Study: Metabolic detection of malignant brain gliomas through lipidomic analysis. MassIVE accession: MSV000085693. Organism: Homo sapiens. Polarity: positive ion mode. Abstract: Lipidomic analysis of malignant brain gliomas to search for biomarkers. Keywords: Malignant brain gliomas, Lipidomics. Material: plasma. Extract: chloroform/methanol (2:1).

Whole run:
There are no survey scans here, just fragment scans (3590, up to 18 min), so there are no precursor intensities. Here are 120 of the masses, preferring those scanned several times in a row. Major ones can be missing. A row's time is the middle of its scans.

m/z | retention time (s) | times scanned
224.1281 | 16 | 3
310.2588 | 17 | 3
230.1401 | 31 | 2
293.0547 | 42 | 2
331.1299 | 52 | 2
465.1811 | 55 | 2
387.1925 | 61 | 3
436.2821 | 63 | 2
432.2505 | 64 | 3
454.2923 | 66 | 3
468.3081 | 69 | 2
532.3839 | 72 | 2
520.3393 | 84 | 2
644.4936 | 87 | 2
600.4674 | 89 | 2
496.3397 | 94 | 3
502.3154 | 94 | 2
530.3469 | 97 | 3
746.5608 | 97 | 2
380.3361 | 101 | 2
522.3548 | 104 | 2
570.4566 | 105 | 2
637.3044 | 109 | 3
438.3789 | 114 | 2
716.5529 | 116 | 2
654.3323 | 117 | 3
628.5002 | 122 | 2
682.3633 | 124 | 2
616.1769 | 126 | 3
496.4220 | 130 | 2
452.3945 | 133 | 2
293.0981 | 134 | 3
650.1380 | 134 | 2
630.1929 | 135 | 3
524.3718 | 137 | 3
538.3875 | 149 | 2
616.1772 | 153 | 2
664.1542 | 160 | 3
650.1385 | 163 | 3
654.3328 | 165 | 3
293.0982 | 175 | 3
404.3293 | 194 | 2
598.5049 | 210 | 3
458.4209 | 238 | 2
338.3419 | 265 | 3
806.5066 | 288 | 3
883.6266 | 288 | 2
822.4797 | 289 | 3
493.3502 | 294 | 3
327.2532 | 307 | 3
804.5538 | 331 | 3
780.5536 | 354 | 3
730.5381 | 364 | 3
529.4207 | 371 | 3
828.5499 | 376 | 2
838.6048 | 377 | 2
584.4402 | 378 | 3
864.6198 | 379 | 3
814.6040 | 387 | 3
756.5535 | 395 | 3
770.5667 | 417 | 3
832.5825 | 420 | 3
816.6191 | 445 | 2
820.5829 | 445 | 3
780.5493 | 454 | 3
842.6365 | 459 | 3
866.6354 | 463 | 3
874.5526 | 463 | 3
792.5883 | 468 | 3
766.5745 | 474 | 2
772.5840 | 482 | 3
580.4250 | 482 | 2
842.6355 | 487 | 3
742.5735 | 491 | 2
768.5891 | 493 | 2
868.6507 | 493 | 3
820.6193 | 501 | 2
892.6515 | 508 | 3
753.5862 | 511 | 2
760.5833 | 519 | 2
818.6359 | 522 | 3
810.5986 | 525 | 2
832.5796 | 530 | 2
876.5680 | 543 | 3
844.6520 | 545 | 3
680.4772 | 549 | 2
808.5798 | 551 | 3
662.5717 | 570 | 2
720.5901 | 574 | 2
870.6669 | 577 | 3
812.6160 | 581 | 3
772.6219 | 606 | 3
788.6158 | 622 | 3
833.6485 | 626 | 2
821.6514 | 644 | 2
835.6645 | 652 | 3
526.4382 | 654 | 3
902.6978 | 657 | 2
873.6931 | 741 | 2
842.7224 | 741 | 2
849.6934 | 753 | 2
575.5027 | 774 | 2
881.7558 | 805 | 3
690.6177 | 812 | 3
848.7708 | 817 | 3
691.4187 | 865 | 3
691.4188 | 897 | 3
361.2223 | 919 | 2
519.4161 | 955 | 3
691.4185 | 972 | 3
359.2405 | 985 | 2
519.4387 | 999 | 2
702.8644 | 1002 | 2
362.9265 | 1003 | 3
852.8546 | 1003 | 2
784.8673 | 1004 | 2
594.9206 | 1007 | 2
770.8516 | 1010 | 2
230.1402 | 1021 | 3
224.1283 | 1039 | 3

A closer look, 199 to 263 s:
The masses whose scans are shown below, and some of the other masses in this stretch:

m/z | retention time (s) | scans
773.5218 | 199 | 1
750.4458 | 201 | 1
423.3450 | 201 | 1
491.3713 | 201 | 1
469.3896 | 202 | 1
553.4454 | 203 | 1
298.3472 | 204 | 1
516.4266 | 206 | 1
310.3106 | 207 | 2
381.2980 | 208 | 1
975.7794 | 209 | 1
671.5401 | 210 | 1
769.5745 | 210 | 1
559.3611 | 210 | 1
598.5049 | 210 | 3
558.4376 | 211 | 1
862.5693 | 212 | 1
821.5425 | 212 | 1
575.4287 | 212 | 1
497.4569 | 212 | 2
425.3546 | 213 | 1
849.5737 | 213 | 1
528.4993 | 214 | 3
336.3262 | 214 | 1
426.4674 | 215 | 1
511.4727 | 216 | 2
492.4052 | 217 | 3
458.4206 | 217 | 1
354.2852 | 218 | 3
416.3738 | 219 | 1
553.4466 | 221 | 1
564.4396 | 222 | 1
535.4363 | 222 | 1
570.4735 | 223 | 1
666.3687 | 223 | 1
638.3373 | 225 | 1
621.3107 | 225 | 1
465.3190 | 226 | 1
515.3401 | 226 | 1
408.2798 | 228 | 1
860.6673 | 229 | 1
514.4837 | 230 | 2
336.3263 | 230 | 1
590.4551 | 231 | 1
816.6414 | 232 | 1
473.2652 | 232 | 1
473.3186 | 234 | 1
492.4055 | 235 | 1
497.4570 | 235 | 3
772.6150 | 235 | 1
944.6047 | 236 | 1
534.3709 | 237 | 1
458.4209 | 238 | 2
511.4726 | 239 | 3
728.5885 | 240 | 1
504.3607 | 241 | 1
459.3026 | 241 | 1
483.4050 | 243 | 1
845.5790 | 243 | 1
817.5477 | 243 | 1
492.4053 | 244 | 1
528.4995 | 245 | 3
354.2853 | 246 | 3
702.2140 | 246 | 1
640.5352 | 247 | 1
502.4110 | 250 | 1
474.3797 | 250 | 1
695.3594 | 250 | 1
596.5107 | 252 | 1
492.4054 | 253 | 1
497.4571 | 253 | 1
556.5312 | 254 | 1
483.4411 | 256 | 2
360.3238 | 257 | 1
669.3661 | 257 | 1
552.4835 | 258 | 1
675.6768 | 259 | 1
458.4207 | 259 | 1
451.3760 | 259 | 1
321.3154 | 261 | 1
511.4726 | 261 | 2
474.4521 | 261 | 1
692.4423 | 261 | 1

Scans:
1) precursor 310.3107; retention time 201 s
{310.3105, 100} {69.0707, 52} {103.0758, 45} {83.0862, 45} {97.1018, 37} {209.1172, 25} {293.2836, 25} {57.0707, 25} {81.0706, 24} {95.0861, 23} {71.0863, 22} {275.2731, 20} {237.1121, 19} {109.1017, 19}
Composition C20H40NO+; not identified further. Confidence 0.96.
Peak assignments:
- 57.0707 C4H9+
- 69.0707 C5H9+
- 71.0863 C5H11+
- 81.0706 C6H9+
- 83.0862 C6H11+
- 95.0861 C7H11+
- 97.1018 C7H13+
- 109.1017 C8H13+
- 275.2731 C20H35+ (loss of H2O + NH3)
- 293.2836 C20H37O+ (loss of NH3)
- 310.3105 C20H40NO+ (precursor)

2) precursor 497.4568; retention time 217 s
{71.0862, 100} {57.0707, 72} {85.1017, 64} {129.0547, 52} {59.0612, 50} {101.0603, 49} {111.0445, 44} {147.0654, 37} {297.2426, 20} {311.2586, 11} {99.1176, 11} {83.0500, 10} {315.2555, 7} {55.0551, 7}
Composition C31H61O4+; not identified further. Confidence 0.99.
Peak assignments:
- 55.0551 C4H7+
- 57.0707 C4H9+
- 71.0862 C5H11+
- 83.0500 C5H7O+
- 85.1017 C6H13+
- 99.1176 C7H15+
- 101.0603 C5H9O2+
- 111.0445 C6H7O2+
- 129.0547 C6H9O3+
- 147.0654 C6H11O4+
- 297.2426 C18H33O3+
- 311.2586 C19H35O3+
- 315.2555 C18H35O4+

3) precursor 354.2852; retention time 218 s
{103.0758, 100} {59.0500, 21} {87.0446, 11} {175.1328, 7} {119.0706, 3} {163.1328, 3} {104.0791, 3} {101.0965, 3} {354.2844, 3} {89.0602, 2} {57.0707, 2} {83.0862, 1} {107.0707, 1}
Ion C17H40NO6+, likely [M+NH4]+ of C17H36O6; structure open. Confidence 0.95. Class: Organooxygen compounds.
Peak assignments:
- 59.0500 C3H7O+
- 87.0446 C4H7O2+
- 103.0758 C5H11O2+
- 175.1328 C9H19O3+
- 354.2844 C17H40NO6+ (precursor)
Structure candidates for C17H36O6 [M+NH4]+, most likely first:
- CCCCOCCOCCOCOCCOCCOCCCC: 0.42
- something else: 0.58

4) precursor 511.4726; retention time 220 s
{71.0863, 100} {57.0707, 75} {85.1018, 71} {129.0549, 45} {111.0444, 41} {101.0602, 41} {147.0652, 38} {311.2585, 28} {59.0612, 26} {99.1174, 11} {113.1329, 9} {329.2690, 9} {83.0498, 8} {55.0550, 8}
Composition C32H63O4+; not identified further. Confidence 0.98.
Peak assignments:
- 55.0550 C4H7+
- 57.0707 C4H9+
- 71.0863 C5H11+
- 83.0498 C5H7O+
- 85.1018 C6H13+
- 99.1174 C7H15+
- 101.0602 C5H9O2+
- 111.0444 C6H7O2+
- 113.1329 C8H17+
- 129.0549 C6H9O3+
- 147.0652 C6H11O4+
- 311.2585 C19H35O3+
- 329.2690 C19H37O4+

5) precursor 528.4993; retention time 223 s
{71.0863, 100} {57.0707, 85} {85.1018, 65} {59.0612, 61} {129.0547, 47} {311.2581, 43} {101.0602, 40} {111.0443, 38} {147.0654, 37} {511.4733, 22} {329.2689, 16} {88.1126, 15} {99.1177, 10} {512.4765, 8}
Composition C32H66NO4+; not identified further. Confidence 0.95.
Peak assignments:
- 57.0707 C4H9+
- 71.0863 C5H11+
- 85.1018 C6H13+
- 99.1177 C7H15+
- 101.0602 C5H9O2+
- 111.0443 C6H7O2+
- 129.0547 C6H9O3+
- 147.0654 C6H11O4+
- 329.2689 C19H37O4+
- 511.4733 C32H63O4+ (loss of NH3)

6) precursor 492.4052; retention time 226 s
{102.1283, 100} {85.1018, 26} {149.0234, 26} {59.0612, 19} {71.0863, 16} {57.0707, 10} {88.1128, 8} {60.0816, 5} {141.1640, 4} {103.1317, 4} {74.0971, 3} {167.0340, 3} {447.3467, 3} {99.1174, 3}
Composition C30H54NO4+; not identified further. Confidence 0.97.
Peak assignments:
- 57.0707 C4H9+
- 71.0863 C5H11+
- 85.1018 C6H13+
- 141.1640 C10H21+
- 149.0234 C8H5O3+

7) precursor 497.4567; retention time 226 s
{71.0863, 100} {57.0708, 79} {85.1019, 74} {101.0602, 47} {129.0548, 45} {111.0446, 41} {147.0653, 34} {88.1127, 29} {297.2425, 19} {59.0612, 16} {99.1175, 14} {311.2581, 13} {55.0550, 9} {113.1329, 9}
Composition C31H61O4+; not identified further. Confidence 0.99.
Peak assignments:
- 55.0550 C4H7+
- 57.0708 C4H9+
- 71.0863 C5H11+
- 85.1019 C6H13+
- 99.1175 C7H15+
- 101.0602 C5H9O2+
- 111.0446 C6H7O2+
- 113.1329 C8H17+
- 129.0548 C6H9O3+
- 147.0653 C6H11O4+
- 297.2425 C18H33O3+
- 311.2581 C19H35O3+

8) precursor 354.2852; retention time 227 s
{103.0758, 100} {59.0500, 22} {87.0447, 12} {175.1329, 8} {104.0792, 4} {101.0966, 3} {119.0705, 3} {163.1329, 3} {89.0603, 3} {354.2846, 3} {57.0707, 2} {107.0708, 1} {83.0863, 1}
Ion C17H40NO6+, likely [M+NH4]+ of C17H36O6; structure open. Confidence 0.95.
Peak assignments:
- 59.0500 C3H7O+
- 87.0447 C4H7O2+
- 103.0758 C5H11O2+
- 175.1329 C9H19O3+
- 354.2846 C17H40NO6+ (precursor)
Structure candidates for C17H36O6 [M+NH4]+, most likely first:
- CCCCOCCOCCOCOCCOCCOCCCC: 0.42
- something else: 0.58

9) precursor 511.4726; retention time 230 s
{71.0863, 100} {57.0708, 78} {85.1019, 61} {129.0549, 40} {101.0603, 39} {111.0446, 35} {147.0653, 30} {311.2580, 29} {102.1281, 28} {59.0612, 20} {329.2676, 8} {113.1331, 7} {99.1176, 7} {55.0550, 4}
Composition C32H63O4+; not identified further. Confidence 0.99. Class: Fatty Acyls.
Peak assignments:
- 57.0708 C4H9+
- 71.0863 C5H11+
- 85.1019 C6H13+
- 99.1176 C7H15+
- 101.0603 C5H9O2+
- 111.0446 C6H7O2+
- 113.1331 C8H17+
- 129.0549 C6H9O3+
- 147.0653 C6H11O4+
- 311.2580 C19H35O3+

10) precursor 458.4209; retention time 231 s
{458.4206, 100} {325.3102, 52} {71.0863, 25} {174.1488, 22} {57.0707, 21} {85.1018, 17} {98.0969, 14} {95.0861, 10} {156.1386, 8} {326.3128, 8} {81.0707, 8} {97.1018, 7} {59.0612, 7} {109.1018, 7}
Composition C27H56NO4+; not identified further. Confidence 0.98. Class: Fatty Acyls.
Peak assignments:
- 57.0707 C4H9+
- 71.0863 C5H11+
- 81.0707 C6H9+
- 85.1018 C6H13+
- 95.0861 C7H11+
- 97.1018 C7H13+
- 98.0969 C6H12N+
- 109.1018 C8H13+
- 156.1386 C9H18NO+
- 174.1488 C9H20NO2+
- 325.3102 C21H41O2+
- 458.4206 C27H56NO4+ (precursor)

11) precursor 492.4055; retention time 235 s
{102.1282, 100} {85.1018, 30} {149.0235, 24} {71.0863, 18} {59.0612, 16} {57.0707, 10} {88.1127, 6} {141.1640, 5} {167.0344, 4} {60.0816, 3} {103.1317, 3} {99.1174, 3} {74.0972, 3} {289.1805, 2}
Composition C30H54NO4+; not identified further. Confidence 0.97.
Peak assignments:
- 57.0707 C4H9+
- 71.0863 C5H11+
- 85.1018 C6H13+
- 141.1640 C10H21+
- 149.0235 C8H5O3+
- 167.0344 C8H7O4+

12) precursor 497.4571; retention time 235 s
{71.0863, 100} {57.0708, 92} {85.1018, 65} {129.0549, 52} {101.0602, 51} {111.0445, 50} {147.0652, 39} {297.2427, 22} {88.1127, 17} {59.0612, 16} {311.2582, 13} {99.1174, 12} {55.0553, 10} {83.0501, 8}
Composition C31H61O4+; not identified further. Confidence 0.99.
Peak assignments:
- 55.0553 C4H7+
- 57.0708 C4H9+
- 71.0863 C5H11+
- 83.0501 C5H7O+
- 85.1018 C6H13+
- 99.1174 C7H15+
- 101.0602 C5H9O2+
- 111.0445 C6H7O2+
- 129.0549 C6H9O3+
- 147.0652 C6H11O4+
- 297.2427 C18H33O3+
- 311.2582 C19H35O3+

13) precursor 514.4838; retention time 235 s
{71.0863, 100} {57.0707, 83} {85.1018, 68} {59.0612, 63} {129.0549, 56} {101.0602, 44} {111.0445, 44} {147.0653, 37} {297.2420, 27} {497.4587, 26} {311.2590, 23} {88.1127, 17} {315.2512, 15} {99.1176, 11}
Ion C31H64NO4+, likely [M+NH4]+ of C31H60O4; structure open. Confidence 0.99. Class: Fatty Acyls.
Peak assignments:
- 57.0707 C4H9+
- 71.0863 C5H11+
- 85.1018 C6H13+
- 99.1176 C7H15+
- 101.0602 C5H9O2+
- 111.0445 C6H7O2+
- 129.0549 C6H9O3+
- 147.0653 C6H11O4+
- 497.4587 C31H61O4+ (loss of NH3)
Structure candidates for C31H60O4 [M+NH4]+, most likely first:
- 1-O-dodecyl 6-O-tridecyl hexanedioate, CCCCCCCCCCCCCOC(=O)CCCCC(=O)OCCCCCCCCCCCC: 0.11
- CC(C)CCCCCCCCCCOC(=O)CCCCC(=O)OCCCCCCCCCC(C)C (in silico): 0.04
- something else: 0.85

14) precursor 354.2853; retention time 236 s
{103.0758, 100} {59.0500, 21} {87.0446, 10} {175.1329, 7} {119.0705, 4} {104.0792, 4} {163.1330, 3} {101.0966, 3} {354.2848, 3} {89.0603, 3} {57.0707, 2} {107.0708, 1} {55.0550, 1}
Ion C17H40NO6+, likely [M+NH4]+ of C17H36O6; structure open. Confidence 0.95. Class: Organooxygen compounds.
Peak assignments:
- 59.0500 C3H7O+
- 87.0446 C4H7O2+
- 103.0758 C5H11O2+
- 175.1329 C9H19O3+
- 354.2848 C17H40NO6+ (precursor)
Structure candidates for C17H36O6 [M+NH4]+, most likely first:
- CCCCOCCOCCOCOCCOCCOCCCC: 0.42
- something else: 0.58

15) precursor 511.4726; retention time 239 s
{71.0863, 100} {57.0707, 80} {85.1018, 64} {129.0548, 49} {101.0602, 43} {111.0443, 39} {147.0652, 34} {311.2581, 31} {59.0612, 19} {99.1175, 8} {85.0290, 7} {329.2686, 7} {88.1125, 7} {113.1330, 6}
Composition C32H63O4+; not identified further. Confidence 0.99.
Peak assignments:
- 57.0707 C4H9+
- 71.0863 C5H11+
- 85.0290 C4H5O2+
- 85.1018 C6H13+
- 99.1175 C7H15+
- 101.0602 C5H9O2+
- 111.0443 C6H7O2+
- 113.1330 C8H17+
- 129.0548 C6H9O3+
- 147.0652 C6H11O4+
- 311.2581 C19H35O3+
- 329.2686 C19H37O4+

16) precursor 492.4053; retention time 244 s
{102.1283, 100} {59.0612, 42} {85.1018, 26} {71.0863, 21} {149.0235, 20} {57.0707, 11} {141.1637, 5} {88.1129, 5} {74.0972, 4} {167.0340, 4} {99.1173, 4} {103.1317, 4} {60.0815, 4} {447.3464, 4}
Composition C30H54NO4+; not identified further. Confidence 0.97.
Peak assignments:
- 57.0707 C4H9+
- 71.0863 C5H11+
- 85.1018 C6H13+
- 99.1173 C7H15+
- 141.1637 C10H21+
- 149.0235 C8H5O3+
- 167.0340 C8H7O4+

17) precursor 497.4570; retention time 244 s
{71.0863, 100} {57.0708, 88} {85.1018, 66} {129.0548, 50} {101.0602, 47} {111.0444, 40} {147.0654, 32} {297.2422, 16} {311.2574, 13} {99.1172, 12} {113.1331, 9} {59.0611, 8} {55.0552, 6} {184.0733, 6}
Composition C31H61O4+; not identified further. Confidence 0.99.
Peak assignments:
- 55.0552 C4H7+
- 57.0708 C4H9+
- 71.0863 C5H11+
- 85.1018 C6H13+
- 99.1172 C7H15+
- 101.0602 C5H9O2+
- 111.0444 C6H7O2+
- 113.1331 C8H17+
- 129.0548 C6H9O3+
- 147.0654 C6H11O4+
- 297.2422 C18H33O3+

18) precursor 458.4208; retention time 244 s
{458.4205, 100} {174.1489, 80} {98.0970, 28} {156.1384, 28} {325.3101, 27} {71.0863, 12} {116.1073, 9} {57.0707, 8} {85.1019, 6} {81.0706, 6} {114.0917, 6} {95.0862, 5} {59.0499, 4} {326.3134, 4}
Composition C27H56NO4+; not identified further. Confidence 0.97.
Peak assignments:
- 57.0707 C4H9+
- 59.0499 C3H7O+
- 71.0863 C5H11+
- 81.0706 C6H9+
- 85.1019 C6H13+
- 95.0862 C7H11+
- 98.0970 C6H12N+
- 114.0917 C6H12NO+
- 116.1073 C6H14NO+
- 156.1384 C9H18NO+
- 174.1489 C9H20NO2+
- 325.3101 C21H41O2+
- 458.4205 C27H56NO4+ (precursor)

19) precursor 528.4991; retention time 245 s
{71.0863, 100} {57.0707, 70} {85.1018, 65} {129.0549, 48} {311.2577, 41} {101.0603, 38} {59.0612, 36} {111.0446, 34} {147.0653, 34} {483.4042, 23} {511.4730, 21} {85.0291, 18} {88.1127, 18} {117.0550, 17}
Composition C32H66NO4+; not identified further. Confidence 0.95.
Peak assignments:
- 57.0707 C4H9+
- 71.0863 C5H11+
- 85.0291 C4H5O2+
- 85.1018 C6H13+
- 101.0603 C5H9O2+
- 111.0446 C6H7O2+
- 117.0550 C5H9O3+
- 129.0549 C6H9O3+
- 147.0653 C6H11O4+
- 511.4730 C32H63O4+ (loss of NH3)

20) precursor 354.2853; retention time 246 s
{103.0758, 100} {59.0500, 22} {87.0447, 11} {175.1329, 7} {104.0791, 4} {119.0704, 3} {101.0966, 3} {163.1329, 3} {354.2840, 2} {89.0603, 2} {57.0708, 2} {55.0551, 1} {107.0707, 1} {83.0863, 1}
Ion C17H40NO6+, likely [M+NH4]+ of C17H36O6; structure open. Confidence 0.95.
Peak assignments:
- 59.0500 C3H7O+
- 87.0447 C4H7O2+
- 103.0758 C5H11O2+
- 175.1329 C9H19O3+
- 354.2840 C17H40NO6+ (precursor)
Structure candidates for C17H36O6 [M+NH4]+, most likely first:
- CCCCOCCOCCOCOCCOCCOCCCC: 0.42
- something else: 0.58

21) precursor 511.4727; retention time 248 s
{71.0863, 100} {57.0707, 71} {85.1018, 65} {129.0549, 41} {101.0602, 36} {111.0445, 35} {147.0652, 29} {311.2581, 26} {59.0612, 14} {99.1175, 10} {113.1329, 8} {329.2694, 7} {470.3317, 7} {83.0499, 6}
Composition C32H63O4+; not identified further. Confidence 0.98. Class: Fatty Acyls.
Peak assignments:
- 57.0707 C4H9+
- 71.0863 C5H11+
- 83.0499 C5H7O+
- 85.1018 C6H13+
- 99.1175 C7H15+
- 101.0602 C5H9O2+
- 111.0445 C6H7O2+
- 113.1329 C8H17+
- 129.0549 C6H9O3+
- 147.0652 C6H11O4+
- 311.2581 C19H35O3+
- 329.2694 C19H37O4+

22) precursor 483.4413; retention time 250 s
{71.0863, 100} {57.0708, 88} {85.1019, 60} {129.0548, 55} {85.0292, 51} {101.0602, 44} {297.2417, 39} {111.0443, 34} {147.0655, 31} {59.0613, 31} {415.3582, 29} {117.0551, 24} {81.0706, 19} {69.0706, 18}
Ion C30H59O4+, likely [M+H]+ of C30H58O4; structure open. Confidence 0.93.
Peak assignments:
- 57.0708 C4H9+
- 69.0706 C5H9+
- 71.0863 C5H11+
- 81.0706 C6H9+
- 85.0292 C4H5O2+
- 85.1019 C6H13+
- 101.0602 C5H9O2+
- 111.0443 C6H7O2+
- 117.0551 C5H9O3+
- 129.0548 C6H9O3+
- 147.0655 C6H11O4+
Structure candidates for C30H58O4 [M+H]+, most likely first:
- bis(10-methylundecyl) hexanedioate, CC(C)CCCCCCCCCOC(=O)CCCCC(=O)OCCCCCCCCCC(C)C: 0.24
- didodecyl hexanedioate, CCCCCCCCCCCCOC(=O)CCCCC(=O)OCCCCCCCCCCCC: 0.09
- bis(2-ethyldecyl) hexanedioate, CCCCCCCCC(CC)COC(=O)CCCCC(=O)OCC(CC)CCCCCCCC: 0.05
- bis(2-butyloctyl) hexanedioate, CCCCCCC(CCCC)COC(=O)CCCCC(=O)OCC(CCCC)CCCCCC: 0.04
- something else: 0.58

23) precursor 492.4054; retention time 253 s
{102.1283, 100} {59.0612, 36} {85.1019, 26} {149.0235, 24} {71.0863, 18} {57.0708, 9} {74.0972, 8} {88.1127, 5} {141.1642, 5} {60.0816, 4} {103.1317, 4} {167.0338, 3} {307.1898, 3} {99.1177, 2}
Composition C30H54NO4+; not identified further. Confidence 0.97.
Peak assignments:
- 57.0708 C4H9+
- 71.0863 C5H11+
- 85.1019 C6H13+
- 141.1642 C10H21+
- 149.0235 C8H5O3+

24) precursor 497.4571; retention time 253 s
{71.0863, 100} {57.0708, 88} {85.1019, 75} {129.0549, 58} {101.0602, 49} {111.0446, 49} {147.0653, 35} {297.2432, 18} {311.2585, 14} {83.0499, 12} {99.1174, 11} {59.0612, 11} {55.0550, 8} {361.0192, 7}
Composition C31H61O4+; not identified further. Confidence 0.98.
Peak assignments:
- 55.0550 C4H7+
- 57.0708 C4H9+
- 71.0863 C5H11+
- 83.0499 C5H7O+
- 85.1019 C6H13+
- 99.1174 C7H15+
- 101.0602 C5H9O2+
- 111.0446 C6H7O2+
- 129.0549 C6H9O3+
- 147.0653 C6H11O4+
- 297.2432 C18H33O3+
- 311.2585 C19H35O3+

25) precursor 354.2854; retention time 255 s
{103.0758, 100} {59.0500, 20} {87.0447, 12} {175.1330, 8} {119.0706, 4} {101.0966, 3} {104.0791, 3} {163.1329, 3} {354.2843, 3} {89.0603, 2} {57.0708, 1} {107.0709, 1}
Ion C17H40NO6+, likely [M+NH4]+ of C17H36O6; structure open. Confidence 0.95. Class: Organooxygen compounds.
Peak assignments:
- 59.0500 C3H7O+
- 87.0447 C4H7O2+
- 103.0758 C5H11O2+
- 175.1330 C9H19O3+
- 354.2843 C17H40NO6+ (precursor)
Structure candidates for C17H36O6 [M+NH4]+, most likely first:
- CCCCOCCOCCOCOCCOCCOCCCC: 0.42
- something else: 0.58

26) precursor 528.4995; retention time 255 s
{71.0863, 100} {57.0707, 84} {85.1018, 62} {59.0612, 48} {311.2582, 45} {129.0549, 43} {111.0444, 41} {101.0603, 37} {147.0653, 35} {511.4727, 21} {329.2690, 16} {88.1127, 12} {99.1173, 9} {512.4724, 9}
Composition C32H66NO4+; not identified further. Confidence 0.95.
Peak assignments:
- 57.0707 C4H9+
- 71.0863 C5H11+
- 85.1018 C6H13+
- 99.1173 C7H15+
- 101.0603 C5H9O2+
- 111.0444 C6H7O2+
- 129.0549 C6H9O3+
- 147.0653 C6H11O4+
- 329.2690 C19H37O4+
- 511.4727 C32H63O4+ (loss of NH3)
- 512.4724 C31H62NO4+ (loss of CH4)

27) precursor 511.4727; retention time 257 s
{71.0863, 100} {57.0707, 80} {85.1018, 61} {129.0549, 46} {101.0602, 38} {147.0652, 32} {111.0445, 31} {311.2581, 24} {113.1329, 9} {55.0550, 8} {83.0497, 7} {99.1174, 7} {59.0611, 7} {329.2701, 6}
Composition C32H63O4+; not identified further. Confidence 0.99.
Peak assignments:
- 55.0550 C4H7+
- 57.0707 C4H9+
- 71.0863 C5H11+
- 83.0497 C5H7O+
- 85.1018 C6H13+
- 99.1174 C7H15+
- 101.0602 C5H9O2+
- 111.0445 C6H7O2+
- 113.1329 C8H17+
- 129.0549 C6H9O3+
- 147.0652 C6H11O4+
- 311.2581 C19H35O3+
- 329.2701 C19H37O4+

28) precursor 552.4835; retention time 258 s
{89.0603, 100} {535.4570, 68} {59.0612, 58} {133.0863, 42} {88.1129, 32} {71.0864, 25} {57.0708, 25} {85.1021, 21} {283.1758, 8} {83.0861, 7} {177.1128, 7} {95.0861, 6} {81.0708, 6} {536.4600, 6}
Composition C30H66NO7+; not identified further. Confidence 0.91.
Peak assignments:
- 57.0708 C4H9+
- 71.0864 C5H11+
- 81.0708 C6H9+
- 83.0861 C6H11+
- 85.1021 C6H13+
- 95.0861 C7H11+
- 283.1758 C12H27O7+
- 535.4570 C30H63O7+ (loss of NH3)

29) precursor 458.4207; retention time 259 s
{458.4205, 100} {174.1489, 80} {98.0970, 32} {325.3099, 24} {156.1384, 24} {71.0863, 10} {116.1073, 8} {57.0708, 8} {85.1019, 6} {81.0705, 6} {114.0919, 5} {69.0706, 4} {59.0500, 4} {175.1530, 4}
Composition C27H56NO4+; not identified further. Confidence 0.97.
Peak assignments:
- 57.0708 C4H9+
- 59.0500 C3H7O+
- 69.0706 C5H9+
- 71.0863 C5H11+
- 81.0705 C6H9+
- 85.1019 C6H13+
- 98.0970 C6H12N+
- 114.0919 C6H12NO+
- 116.1073 C6H14NO+
- 156.1384 C9H18NO+
- 174.1489 C9H20NO2+
- 325.3099 C21H41O2+
- 458.4205 C27H56NO4+ (precursor)

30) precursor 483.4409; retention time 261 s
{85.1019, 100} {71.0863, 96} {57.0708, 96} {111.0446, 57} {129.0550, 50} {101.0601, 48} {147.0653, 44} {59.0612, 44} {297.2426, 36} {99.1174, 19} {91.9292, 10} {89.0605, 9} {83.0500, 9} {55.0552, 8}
Ion C30H59O4+, likely [M+H]+ of C30H58O4; structure open. Confidence 0.98.
Peak assignments:
- 55.0552 C4H7+
- 57.0708 C4H9+
- 71.0863 C5H11+
- 83.0500 C5H7O+
- 85.1019 C6H13+
- 99.1174 C7H15+
- 101.0601 C5H9O2+
- 111.0446 C6H7O2+
- 129.0550 C6H9O3+
- 147.0653 C6H11O4+
- 297.2426 C18H33O3+
Structure candidates for C30H58O4 [M+H]+, most likely first:
- bis(10-methylundecyl) hexanedioate, CC(C)CCCCCCCCCOC(=O)CCCCC(=O)OCCCCCCCCCC(C)C: 0.24
- didodecyl hexanedioate, CCCCCCCCCCCCOC(=O)CCCCC(=O)OCCCCCCCCCCCC: 0.09
- bis(2-ethyldecyl) hexanedioate, CCCCCCCCC(CC)COC(=O)CCCCC(=O)OCC(CC)CCCCCCCC: 0.05
- bis(2-butyloctyl) hexanedioate, CCCCCCC(CCCC)COC(=O)CCCCC(=O)OCC(CCCC)CCCCCC: 0.04
- something else: 0.58

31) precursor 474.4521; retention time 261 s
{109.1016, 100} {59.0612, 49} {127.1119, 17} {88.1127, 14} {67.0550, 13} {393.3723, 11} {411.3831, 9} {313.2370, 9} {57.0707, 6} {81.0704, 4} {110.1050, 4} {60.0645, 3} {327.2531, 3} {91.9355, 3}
Ion C28H60NO4+, likely [M+NH4]+ of C28H56O4; structure open. Confidence 0.97.
Peak assignments:
- 57.0707 C4H9+
- 67.0550 C5H7+
- 81.0704 C6H9+
- 109.1016 C8H13+
- 127.1119 C8H15O+
- 393.3723 C26H49O2+
- 411.3831 C26H51O3+

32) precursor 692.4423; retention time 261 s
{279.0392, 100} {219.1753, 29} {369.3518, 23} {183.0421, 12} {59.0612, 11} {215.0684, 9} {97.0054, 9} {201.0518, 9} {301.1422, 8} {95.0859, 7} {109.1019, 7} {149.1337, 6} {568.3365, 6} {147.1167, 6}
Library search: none. Formula: undetermined. By mass alone: 149.1337 C11H17+, 147.1167 C11H15+, 109.1019 C8H13+, 95.0859 C7H11+, 59.0612 C2H7N2+.

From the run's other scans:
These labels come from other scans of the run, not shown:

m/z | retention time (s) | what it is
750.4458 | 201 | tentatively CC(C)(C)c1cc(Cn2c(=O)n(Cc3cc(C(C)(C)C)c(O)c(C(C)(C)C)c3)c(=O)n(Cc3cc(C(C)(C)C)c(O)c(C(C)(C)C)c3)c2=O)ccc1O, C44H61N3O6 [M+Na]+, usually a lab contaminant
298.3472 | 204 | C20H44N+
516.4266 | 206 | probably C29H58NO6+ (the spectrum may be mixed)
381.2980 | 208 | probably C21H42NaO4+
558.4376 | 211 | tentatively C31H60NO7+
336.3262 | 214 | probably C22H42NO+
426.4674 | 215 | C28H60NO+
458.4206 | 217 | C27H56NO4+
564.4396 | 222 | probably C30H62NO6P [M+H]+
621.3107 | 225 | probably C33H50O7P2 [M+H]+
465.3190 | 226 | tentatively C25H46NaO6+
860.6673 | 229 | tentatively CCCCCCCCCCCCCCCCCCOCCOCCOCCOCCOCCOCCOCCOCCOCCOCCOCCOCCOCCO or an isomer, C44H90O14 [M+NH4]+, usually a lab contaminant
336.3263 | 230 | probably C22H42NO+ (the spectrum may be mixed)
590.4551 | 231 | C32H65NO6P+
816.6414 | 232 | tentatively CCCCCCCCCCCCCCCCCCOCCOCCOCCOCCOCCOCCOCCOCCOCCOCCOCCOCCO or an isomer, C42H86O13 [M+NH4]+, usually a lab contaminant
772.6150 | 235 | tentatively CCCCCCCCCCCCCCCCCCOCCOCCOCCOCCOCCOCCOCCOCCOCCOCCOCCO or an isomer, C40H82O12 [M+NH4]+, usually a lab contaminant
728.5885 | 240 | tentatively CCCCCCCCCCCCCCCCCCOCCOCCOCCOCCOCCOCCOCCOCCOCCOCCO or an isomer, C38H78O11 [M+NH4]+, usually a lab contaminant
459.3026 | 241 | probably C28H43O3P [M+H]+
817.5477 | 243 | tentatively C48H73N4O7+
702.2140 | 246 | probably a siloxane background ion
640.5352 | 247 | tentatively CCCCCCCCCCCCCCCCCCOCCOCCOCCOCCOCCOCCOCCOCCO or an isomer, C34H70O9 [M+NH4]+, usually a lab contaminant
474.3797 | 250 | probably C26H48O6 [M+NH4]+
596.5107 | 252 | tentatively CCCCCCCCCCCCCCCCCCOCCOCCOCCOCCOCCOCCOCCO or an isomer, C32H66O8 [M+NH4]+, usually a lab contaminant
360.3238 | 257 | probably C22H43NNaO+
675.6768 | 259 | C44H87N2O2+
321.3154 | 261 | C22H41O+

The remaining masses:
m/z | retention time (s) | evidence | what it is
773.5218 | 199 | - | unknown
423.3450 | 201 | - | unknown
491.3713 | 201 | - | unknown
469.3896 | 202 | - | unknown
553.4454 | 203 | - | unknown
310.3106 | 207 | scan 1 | C20H40NO+
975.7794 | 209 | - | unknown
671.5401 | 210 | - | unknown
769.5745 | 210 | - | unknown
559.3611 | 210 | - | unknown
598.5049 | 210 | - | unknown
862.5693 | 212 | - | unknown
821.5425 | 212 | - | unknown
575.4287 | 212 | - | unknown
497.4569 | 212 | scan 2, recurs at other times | C31H61O4+ (perhaps background, or a peak's tail)
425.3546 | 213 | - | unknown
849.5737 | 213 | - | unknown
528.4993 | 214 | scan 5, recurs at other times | C32H66NO4+ (perhaps background, or a peak's tail)
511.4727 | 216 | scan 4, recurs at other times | C32H63O4+ (perhaps background, or a peak's tail)
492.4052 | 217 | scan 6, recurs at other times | C30H54NO4+ (perhaps background, or a peak's tail)
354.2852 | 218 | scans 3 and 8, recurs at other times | probably C17H36O6 [M+NH4]+ (perhaps background, or a peak's tail)
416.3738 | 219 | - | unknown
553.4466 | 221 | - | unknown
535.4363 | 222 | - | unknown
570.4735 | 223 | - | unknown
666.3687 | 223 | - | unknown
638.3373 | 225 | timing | probably [M+NH4]+ of the molecule that gives 621.3107 (C33H50O7P2)
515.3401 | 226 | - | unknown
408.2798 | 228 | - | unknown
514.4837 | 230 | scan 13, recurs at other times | probably C31H60O4 [M+NH4]+ (perhaps background, or a peak's tail)
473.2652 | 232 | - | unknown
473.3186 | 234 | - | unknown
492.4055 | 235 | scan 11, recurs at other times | C30H54NO4+ (perhaps background, or a peak's tail)
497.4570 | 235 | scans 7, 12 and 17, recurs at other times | C31H61O4+ (perhaps background, or a peak's tail)
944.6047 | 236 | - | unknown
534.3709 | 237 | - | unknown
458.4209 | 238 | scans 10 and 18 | C27H56NO4+
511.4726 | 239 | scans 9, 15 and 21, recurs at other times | C32H63O4+ (perhaps background, or a peak's tail)
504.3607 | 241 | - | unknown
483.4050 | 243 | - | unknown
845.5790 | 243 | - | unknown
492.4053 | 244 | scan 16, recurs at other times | C30H54NO4+ (perhaps background, or a peak's tail)
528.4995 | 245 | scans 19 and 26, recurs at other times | C32H66NO4+ (perhaps background, or a peak's tail)
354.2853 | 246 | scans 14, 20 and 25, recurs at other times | probably C17H36O6 [M+NH4]+ (perhaps background, or a peak's tail)
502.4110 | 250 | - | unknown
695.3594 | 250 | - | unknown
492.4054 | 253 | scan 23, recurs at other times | C30H54NO4+ (perhaps background, or a peak's tail)
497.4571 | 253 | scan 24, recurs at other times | C31H61O4+ (perhaps background, or a peak's tail)
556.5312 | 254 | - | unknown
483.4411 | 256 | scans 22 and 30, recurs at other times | probably C30H58O4 [M+H]+ (perhaps background, or a peak's tail)
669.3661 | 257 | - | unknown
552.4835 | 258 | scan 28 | C30H66NO7+
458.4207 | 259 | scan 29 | C27H56NO4+
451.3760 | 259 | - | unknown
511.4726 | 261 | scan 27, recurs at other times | C32H63O4+ (perhaps background, or a peak's tail)
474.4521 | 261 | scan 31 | probably C28H56O4 [M+NH4]+
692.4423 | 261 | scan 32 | unknown

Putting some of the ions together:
- At 225 s, 2 masses probably come from one molecule, C33H50O7P2: 621.3107 [M+H]+ and 638.3373 [M+NH4]+.